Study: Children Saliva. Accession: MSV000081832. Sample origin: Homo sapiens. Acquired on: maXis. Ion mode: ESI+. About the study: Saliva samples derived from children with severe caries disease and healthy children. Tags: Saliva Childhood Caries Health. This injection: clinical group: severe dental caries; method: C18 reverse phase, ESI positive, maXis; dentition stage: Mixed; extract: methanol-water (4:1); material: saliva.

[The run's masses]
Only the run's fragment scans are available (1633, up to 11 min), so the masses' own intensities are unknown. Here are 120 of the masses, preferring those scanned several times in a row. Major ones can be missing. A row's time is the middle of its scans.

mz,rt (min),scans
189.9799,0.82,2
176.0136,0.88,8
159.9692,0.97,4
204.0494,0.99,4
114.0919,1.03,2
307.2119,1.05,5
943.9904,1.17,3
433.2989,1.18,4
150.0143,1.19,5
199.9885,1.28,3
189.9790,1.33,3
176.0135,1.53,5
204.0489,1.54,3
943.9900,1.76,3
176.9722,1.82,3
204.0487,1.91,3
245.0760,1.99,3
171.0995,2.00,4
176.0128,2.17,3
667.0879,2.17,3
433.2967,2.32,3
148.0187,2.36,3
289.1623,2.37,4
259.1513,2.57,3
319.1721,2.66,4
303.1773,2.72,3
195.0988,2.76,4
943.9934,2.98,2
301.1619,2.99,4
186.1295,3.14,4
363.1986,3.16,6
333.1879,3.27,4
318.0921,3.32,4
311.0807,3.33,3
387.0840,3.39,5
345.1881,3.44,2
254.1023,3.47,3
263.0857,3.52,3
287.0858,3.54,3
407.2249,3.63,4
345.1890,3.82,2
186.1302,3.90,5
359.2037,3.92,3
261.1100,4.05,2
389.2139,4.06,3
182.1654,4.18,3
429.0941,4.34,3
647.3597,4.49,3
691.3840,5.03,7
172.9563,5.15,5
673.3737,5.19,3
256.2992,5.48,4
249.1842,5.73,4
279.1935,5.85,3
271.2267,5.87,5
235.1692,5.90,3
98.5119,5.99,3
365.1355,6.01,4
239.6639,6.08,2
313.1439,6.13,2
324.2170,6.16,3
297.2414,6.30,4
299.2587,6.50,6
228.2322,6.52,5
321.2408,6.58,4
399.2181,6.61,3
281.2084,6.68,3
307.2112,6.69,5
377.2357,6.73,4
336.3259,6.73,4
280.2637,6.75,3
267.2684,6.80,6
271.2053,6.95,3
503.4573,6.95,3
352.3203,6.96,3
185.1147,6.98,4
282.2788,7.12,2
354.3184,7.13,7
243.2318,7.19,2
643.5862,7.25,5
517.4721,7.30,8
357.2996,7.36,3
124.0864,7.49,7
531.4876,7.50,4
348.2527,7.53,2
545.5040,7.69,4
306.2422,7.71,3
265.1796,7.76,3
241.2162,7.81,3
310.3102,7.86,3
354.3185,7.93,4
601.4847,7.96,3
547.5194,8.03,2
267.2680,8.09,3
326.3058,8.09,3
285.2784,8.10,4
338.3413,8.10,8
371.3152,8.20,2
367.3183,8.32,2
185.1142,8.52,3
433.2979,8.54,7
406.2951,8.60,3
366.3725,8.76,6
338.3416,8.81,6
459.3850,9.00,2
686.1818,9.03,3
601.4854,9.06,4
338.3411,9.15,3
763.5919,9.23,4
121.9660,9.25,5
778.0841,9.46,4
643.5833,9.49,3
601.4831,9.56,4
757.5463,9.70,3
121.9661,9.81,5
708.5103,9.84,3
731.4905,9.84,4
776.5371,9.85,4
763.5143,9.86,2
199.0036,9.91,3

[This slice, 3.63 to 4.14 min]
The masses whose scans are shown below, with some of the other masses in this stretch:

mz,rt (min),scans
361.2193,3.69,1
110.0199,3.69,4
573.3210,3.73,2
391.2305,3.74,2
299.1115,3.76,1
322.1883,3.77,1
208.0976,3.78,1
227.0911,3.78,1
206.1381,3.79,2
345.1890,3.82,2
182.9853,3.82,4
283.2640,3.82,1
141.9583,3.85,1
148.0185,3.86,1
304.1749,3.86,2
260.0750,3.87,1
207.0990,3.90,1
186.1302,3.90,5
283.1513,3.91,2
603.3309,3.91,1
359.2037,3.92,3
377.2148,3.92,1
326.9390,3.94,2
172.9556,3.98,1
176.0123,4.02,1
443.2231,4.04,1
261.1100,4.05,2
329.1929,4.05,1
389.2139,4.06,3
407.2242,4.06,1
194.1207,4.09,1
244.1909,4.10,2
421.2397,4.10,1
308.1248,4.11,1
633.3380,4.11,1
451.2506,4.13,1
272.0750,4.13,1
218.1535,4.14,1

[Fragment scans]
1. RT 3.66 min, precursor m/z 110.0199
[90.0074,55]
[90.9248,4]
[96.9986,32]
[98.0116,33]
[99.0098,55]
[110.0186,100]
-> Reads as inorganic or metal-containing ion. This scan alone may not settle the call.

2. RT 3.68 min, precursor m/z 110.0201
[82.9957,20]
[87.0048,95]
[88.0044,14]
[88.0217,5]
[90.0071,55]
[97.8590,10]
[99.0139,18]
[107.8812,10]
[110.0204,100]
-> Reads as inorganic or metal-containing ion. This scan alone may not settle the call.

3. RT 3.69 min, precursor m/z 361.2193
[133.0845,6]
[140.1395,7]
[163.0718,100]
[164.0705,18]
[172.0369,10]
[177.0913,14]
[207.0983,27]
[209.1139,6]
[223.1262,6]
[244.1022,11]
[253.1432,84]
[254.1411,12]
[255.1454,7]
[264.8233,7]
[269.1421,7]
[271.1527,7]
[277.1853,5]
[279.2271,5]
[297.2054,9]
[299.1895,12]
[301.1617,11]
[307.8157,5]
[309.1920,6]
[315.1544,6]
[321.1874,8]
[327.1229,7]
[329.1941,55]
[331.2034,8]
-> C14H29N6O5+; most likely C14H28N6O5 as [M+H]+. No structure assigned. This scan alone may not settle the call.
Ranked candidates for C14H28N6O5 [M+H]+: CCN(COC)c1nc(N(CO)COC)nc(N(COC)COC)n1, p=0.07 | COCN(COC)c1nc(N(C)CCO)nc(N(COC)COC)n1, p=0.03 | COCN(C)c1nc(N(CCO)COC)nc(N(COC)COC)n1, p=0.03 | COCN(C)c1nc(N(CCO)COC)nc(N(CCO)COC)n1, p=0.03 | none of these, p=0.84
Annotated peaks: 164.0705: C9H10NO2+ | 207.0983: C7H15N2O5+ | 209.1139: C7H17N2O5+ | 244.1022: C8H14N5O4+ | 253.1432: C12H19N3O3+• | 277.1853: C11H25N4O4+ (loss of C3H4N2O) | 301.1617: C11H21N6O4+ (loss of C3H8O) | 321.1874: C11H25N6O5+ (loss of C3H4) | 329.1941: C13H25N6O4+ (loss of CH4O)

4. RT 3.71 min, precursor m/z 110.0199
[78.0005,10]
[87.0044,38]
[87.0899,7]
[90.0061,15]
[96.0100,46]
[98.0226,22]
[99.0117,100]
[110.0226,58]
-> Reads as inorganic or metal-containing ion. This scan alone may not settle the call.

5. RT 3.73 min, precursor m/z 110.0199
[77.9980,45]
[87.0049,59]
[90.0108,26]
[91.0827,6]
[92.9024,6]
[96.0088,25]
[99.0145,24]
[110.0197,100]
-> Reads as inorganic or metal-containing ion.

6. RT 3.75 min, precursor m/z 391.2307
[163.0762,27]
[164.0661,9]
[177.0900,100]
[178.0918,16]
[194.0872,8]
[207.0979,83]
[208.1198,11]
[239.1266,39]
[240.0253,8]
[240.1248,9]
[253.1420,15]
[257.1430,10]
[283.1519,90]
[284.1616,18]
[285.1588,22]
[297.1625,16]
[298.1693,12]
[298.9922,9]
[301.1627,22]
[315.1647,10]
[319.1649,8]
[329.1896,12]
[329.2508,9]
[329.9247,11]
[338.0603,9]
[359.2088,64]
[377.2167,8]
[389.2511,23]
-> Likely Hexa(methoxymethyl)melamine, COCN(COC)c1nc(N(COC)COC)nc(N(COC)COC)n1 (C15H30N6O6, [M+H]+). Class: Organonitrogen compounds.
Ranked candidates for C15H30N6O6 [M+H]+: Hexa(methoxymethyl)melamine, COCN(COC)c1nc(N(COC)COC)nc(N(COC)COC)n1, p=0.75 | none of these, p=0.25
Annotated peaks: 163.0762: C10H11O2+ | 164.0661: C4H10N3O4+ | 177.0900: C11H13O2+ | 208.1198: C9H14N5O+ | 283.1519: C13H21N3O4+• | 284.1616: C13H22N3O4+ | 301.1627: C11H21N6O4+ (loss of C4H10O2) | 315.1647: C13H23N4O5+ (loss of C2H8N2O) | 377.2167: C14H29N6O6+ (loss of CH2)

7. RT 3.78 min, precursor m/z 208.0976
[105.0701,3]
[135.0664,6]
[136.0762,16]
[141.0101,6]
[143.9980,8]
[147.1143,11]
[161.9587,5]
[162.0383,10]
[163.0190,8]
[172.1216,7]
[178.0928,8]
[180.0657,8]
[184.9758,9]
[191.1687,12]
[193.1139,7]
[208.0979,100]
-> Ion formula probably C11H14NO3+.

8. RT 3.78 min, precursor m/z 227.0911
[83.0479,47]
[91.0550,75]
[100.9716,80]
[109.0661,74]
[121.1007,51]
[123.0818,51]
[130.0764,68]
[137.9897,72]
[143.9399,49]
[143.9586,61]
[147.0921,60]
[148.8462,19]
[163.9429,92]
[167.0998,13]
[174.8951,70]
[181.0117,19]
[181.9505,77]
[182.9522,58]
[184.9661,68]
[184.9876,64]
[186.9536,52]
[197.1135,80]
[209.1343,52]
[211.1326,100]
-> By mass alone: 121.1007 C9H13+, 91.0550 C7H7+. Often a marker: 91.0550 (benzyl or tropylium); isomers are possible.

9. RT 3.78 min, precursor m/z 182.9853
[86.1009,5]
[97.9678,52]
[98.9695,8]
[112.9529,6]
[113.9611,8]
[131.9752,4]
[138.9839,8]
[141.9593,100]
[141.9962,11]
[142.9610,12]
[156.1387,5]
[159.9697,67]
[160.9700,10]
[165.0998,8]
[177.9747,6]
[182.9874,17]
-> Reads as inorganic or metal-containing ion.

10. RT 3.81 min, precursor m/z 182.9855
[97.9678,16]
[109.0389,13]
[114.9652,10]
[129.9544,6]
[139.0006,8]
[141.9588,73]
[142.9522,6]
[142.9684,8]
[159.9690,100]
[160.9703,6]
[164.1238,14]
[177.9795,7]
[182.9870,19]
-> Reads as inorganic or metal-containing ion.

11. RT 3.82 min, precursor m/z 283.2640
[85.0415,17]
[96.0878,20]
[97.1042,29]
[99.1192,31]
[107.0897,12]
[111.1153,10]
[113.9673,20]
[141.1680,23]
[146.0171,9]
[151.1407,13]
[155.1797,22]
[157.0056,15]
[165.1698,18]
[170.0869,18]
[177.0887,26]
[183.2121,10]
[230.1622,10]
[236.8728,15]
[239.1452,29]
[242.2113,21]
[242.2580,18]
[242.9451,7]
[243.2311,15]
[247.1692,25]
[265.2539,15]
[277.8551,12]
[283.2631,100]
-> Ion formula probably C18H35O2+. Some main peaks are unassigned, so the spectrum may be mixed.

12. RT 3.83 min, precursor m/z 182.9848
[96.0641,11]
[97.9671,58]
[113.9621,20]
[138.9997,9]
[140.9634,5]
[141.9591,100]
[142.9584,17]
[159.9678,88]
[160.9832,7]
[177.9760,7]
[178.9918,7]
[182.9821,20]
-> Reads as inorganic or metal-containing ion.

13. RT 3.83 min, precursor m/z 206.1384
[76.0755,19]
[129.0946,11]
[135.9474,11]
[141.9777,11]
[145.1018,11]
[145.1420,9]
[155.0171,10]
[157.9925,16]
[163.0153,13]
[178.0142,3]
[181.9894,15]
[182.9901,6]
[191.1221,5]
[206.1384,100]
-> The ion is C9H20NO4+. This scan alone may not settle the call.

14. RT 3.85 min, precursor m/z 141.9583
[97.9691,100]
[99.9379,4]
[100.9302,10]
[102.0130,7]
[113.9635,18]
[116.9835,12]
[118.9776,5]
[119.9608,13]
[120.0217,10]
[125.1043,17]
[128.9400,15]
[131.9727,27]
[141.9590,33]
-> Reads as inorganic or metal-containing ion.

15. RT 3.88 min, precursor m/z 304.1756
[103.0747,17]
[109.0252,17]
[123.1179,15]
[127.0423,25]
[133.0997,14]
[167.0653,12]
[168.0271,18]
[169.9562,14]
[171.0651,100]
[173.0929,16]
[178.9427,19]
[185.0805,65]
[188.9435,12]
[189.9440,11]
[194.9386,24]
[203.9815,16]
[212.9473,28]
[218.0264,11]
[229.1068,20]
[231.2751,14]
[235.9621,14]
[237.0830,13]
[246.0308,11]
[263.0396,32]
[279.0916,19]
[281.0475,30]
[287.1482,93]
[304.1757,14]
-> Ion formula probably C14H26NO6+.

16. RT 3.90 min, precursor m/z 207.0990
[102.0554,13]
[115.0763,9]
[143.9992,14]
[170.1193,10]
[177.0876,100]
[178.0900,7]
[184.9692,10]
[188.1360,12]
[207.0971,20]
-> Losses from the precursor: CH2O to 177.0876. By mass alone: 115.0763 C6H11O2+, 102.0554 C4H8NO2+.

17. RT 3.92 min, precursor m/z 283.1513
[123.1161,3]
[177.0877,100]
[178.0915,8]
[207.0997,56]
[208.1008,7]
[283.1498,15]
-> Ion formula probably C11H19N6O3+. May be an in-source fragment.
Annotated peaks: 177.0877: C7H9N6+ | 207.0997: C8H11N6O+ (loss of C3H8O2) | 283.1498: C11H19N6O3+ precursor

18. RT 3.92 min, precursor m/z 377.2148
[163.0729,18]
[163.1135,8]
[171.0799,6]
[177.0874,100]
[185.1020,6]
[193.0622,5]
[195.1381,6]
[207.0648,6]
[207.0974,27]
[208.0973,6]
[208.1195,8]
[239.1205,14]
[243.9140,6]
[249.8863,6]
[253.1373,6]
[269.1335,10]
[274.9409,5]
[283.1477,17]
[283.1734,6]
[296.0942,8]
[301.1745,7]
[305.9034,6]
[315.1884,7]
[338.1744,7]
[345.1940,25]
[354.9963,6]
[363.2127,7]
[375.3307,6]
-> Likely COCN(CO)c1nc(N(COC)COC)nc(N(COC)COC)n1 (C14H28N6O6, [M+H]+).
Ranked candidates for C14H28N6O6 [M+H]+: COCN(CO)c1nc(N(COC)COC)nc(N(COC)COC)n1, p=0.83 | none of these, p=0.17
Annotated peaks: 163.0729: C6H7N6+ | 185.1020: C7H13N4O2+ | 208.0973: C11H14NO3+ | 283.1734: C8H23N6O5+ (loss of C6H6O)

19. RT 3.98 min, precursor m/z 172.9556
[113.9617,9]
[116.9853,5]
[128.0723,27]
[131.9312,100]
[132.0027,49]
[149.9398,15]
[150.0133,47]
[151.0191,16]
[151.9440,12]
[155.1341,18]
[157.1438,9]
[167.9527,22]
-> Reads as inorganic or metal-containing ion.

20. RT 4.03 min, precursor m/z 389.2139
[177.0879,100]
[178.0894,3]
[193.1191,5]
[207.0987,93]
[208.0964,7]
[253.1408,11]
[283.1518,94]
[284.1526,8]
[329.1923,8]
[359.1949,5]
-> C15H29N6O6+; most likely C15H28N6O6 as [M+H]+. No structure assigned.
Ranked candidates for C15H28N6O6 [M+H]+: COCN(COC)c1nc(N(COC)COC)nc(N2COC(C)OC2)n1, p=0.10 | COCN(COC)c1nc(N(COC)COC)nc(N(COC)C(C)=O)n1 (in silico), p=0.03 | none of these, p=0.87
Annotated peaks: 208.0964: C11H14NO3+ | 283.1518: C11H19N6O3+ | 329.1923: C13H25N6O4+ (loss of C2H4O2)

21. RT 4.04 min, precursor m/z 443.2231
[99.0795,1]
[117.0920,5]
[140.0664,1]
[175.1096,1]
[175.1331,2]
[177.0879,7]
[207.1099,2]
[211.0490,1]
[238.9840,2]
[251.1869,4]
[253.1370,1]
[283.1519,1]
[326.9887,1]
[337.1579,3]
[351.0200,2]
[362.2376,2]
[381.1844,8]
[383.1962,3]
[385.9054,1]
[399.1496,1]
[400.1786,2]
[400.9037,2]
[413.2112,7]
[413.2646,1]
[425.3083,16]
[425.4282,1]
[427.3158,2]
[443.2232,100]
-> The ion is C16H32N6NaO7+. Class: Organonitrogen compounds. This scan alone may not settle the call.
Annotated peaks: 99.0795: C6H11O+ | 117.0920: C6H13O2+ | 175.1096: C10H16NaO+ | 175.1331: C9H19O3+ | 253.1370: C8H18N6NaO2+ | 337.1579: C12H22N6NaO4+ | 362.2376: C15H32N5O5+ (loss of CNNaO2) | 381.1844: C14H26N6NaO5+ (loss of C2H6O2) | 400.1786: C14H27N5NaO7+ (loss of C2H5N) | 413.2112: C15H30N6NaO6+ (loss of CH2O) | 443.2232: C16H32N6NaO7+ precursor

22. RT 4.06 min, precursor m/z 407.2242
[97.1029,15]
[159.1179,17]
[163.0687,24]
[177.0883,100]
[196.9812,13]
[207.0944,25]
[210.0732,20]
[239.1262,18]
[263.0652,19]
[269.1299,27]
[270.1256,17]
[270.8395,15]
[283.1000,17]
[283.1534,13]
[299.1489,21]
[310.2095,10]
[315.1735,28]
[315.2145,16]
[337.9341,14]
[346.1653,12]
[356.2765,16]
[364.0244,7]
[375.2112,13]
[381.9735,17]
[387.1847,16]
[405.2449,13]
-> C15H31N6O7+; most likely C15H30N6O7 as [M+H]+. No structure assigned. This scan alone may not settle the call.
Ranked candidates for C15H30N6O7 [M+H]+: COCOCN(COC)c1nc(N(CO)COC)nc(N(COC)COC)n1, p=0.31 | none of these, p=0.69
Annotated peaks: 177.0883: C7H9N6+ | 283.1000: C6H15N6O7+ | 283.1534: C13H21N3O4+• | 299.1489: C13H21N3O5+• | 315.2145: C13H27N6O3+ (loss of C2H4O4)

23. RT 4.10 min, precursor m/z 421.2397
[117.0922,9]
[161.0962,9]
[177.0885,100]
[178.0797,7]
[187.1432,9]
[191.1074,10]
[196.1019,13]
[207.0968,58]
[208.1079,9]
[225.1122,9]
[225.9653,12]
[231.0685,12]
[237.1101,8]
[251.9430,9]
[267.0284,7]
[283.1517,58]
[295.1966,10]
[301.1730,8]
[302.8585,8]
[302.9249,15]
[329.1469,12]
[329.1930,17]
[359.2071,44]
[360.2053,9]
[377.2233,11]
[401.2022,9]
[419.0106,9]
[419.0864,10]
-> [M+H]+ of C16H32N6O7; best candidate, uncertain: COCOCN(COC)c1nc(N(COC)COC)nc(N(COC)COC)n1. This scan alone may not settle the call.
Ranked candidates for C16H32N6O7 [M+H]+: COCOCN(COC)c1nc(N(COC)COC)nc(N(COC)COC)n1, p=0.67 | none of these, p=0.33
Annotated peaks: 161.0962: C11H13O+ | 177.0885: C7H9N6+ | 187.1432: C9H19N2O2+ | 191.1074: C12H15O2+ | 207.0968: C7H15N2O5+ | 208.1079: C10H14N3O2+ | 295.1966: C11H27N4O5+ | 301.1730: C9H25N4O7+ | 329.1930: C13H25N6O4+ (loss of C3H8O3)

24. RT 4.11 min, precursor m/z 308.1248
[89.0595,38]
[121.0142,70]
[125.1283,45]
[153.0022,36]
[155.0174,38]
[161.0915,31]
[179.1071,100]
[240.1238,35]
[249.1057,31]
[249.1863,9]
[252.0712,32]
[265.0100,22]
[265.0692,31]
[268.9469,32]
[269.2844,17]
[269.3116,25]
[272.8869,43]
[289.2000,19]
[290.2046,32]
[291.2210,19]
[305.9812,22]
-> By mass alone: 161.0915 C6H13N2O3+, 89.0595 C4H9O2+. Often a marker: 89.0595 (polyethylene glycol unit); isomers are possible.

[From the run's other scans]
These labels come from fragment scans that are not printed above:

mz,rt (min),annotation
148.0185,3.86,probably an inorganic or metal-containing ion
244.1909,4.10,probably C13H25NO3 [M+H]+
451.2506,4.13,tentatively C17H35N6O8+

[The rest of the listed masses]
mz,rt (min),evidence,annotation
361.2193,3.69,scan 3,probably C14H28N6O5 [M+H]+
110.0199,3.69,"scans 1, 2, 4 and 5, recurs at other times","probably an inorganic or metal-containing ion (perhaps background, or a peak's tail)"
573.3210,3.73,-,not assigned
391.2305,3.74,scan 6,"likely Hexa(methoxymethyl)melamine, C15H30N6O6 [M+H]+, usually a lab contaminant"
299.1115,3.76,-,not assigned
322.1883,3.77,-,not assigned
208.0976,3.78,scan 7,tentatively C11H14NO3+
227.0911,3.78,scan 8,not assigned
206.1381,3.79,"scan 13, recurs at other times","probably C9H20NO4+ (perhaps background, or a peak's tail)"
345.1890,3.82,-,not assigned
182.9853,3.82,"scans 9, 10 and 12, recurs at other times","probably an inorganic or metal-containing ion (perhaps background, or a peak's tail)"
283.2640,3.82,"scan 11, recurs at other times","tentatively C18H35O2+ (the spectrum may be mixed) (perhaps background, or a peak's tail)"
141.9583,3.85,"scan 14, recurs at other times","probably an inorganic or metal-containing ion (perhaps background, or a peak's tail)"
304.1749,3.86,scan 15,tentatively C14H26NO6+
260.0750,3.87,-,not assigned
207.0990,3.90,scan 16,not assigned
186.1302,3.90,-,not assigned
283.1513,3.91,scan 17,tentatively C11H19N6O3+
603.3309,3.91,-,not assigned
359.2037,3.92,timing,"probably [M+H-H2O]+ of the molecule that gives 377.2148 (likely COCN(CO)c1nc(N(COC)COC)nc(N(COC)COC)n1), usually a lab contaminant"
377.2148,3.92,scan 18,"likely COCN(CO)c1nc(N(COC)COC)nc(N(COC)COC)n1, C14H28N6O6 [M+H]+, usually a lab contaminant"
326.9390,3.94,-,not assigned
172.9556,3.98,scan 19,probably an inorganic or metal-containing ion
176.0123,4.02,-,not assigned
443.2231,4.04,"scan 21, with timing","probably [M+Na]+ of the molecule that gives 421.2397 (tentatively COCOCN(COC)c1nc(N(COC)COC)nc(N(COC)COC)n1), usually a lab contaminant"
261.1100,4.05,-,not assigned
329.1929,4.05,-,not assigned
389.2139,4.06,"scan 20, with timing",probably [M+H-H2O]+ of the molecule that gives 407.2242 (C15H30N6O7)
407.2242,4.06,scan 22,probably C15H30N6O7 [M+H]+
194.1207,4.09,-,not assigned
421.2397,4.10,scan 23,"tentatively COCOCN(COC)c1nc(N(COC)COC)nc(N(COC)COC)n1, C16H32N6O7 [M+H]+, usually a lab contaminant"
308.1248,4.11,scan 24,not assigned
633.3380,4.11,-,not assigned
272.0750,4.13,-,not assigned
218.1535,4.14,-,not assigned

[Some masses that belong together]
- At 3.92 min, 2 masses probably come from one molecule, likely COCN(CO)c1nc(N(COC)COC)nc(N(COC)COC)n1 (C14H28N6O6), usually a lab contaminant: 377.2148 [M+H]+ and 359.2037 [M+H-H2O]+.
- At 4.06 min, 2 masses probably come from one molecule, C15H30N6O7: 407.2242 [M+H]+ and 389.2139 [M+H-H2O]+.
- At 4.10 min, 2 masses probably come from one molecule, tentatively COCOCN(COC)c1nc(N(COC)COC)nc(N(COC)COC)n1 (C16H32N6O7), usually a lab contaminant: 421.2397 [M+H]+ and 443.2231 [M+Na]+.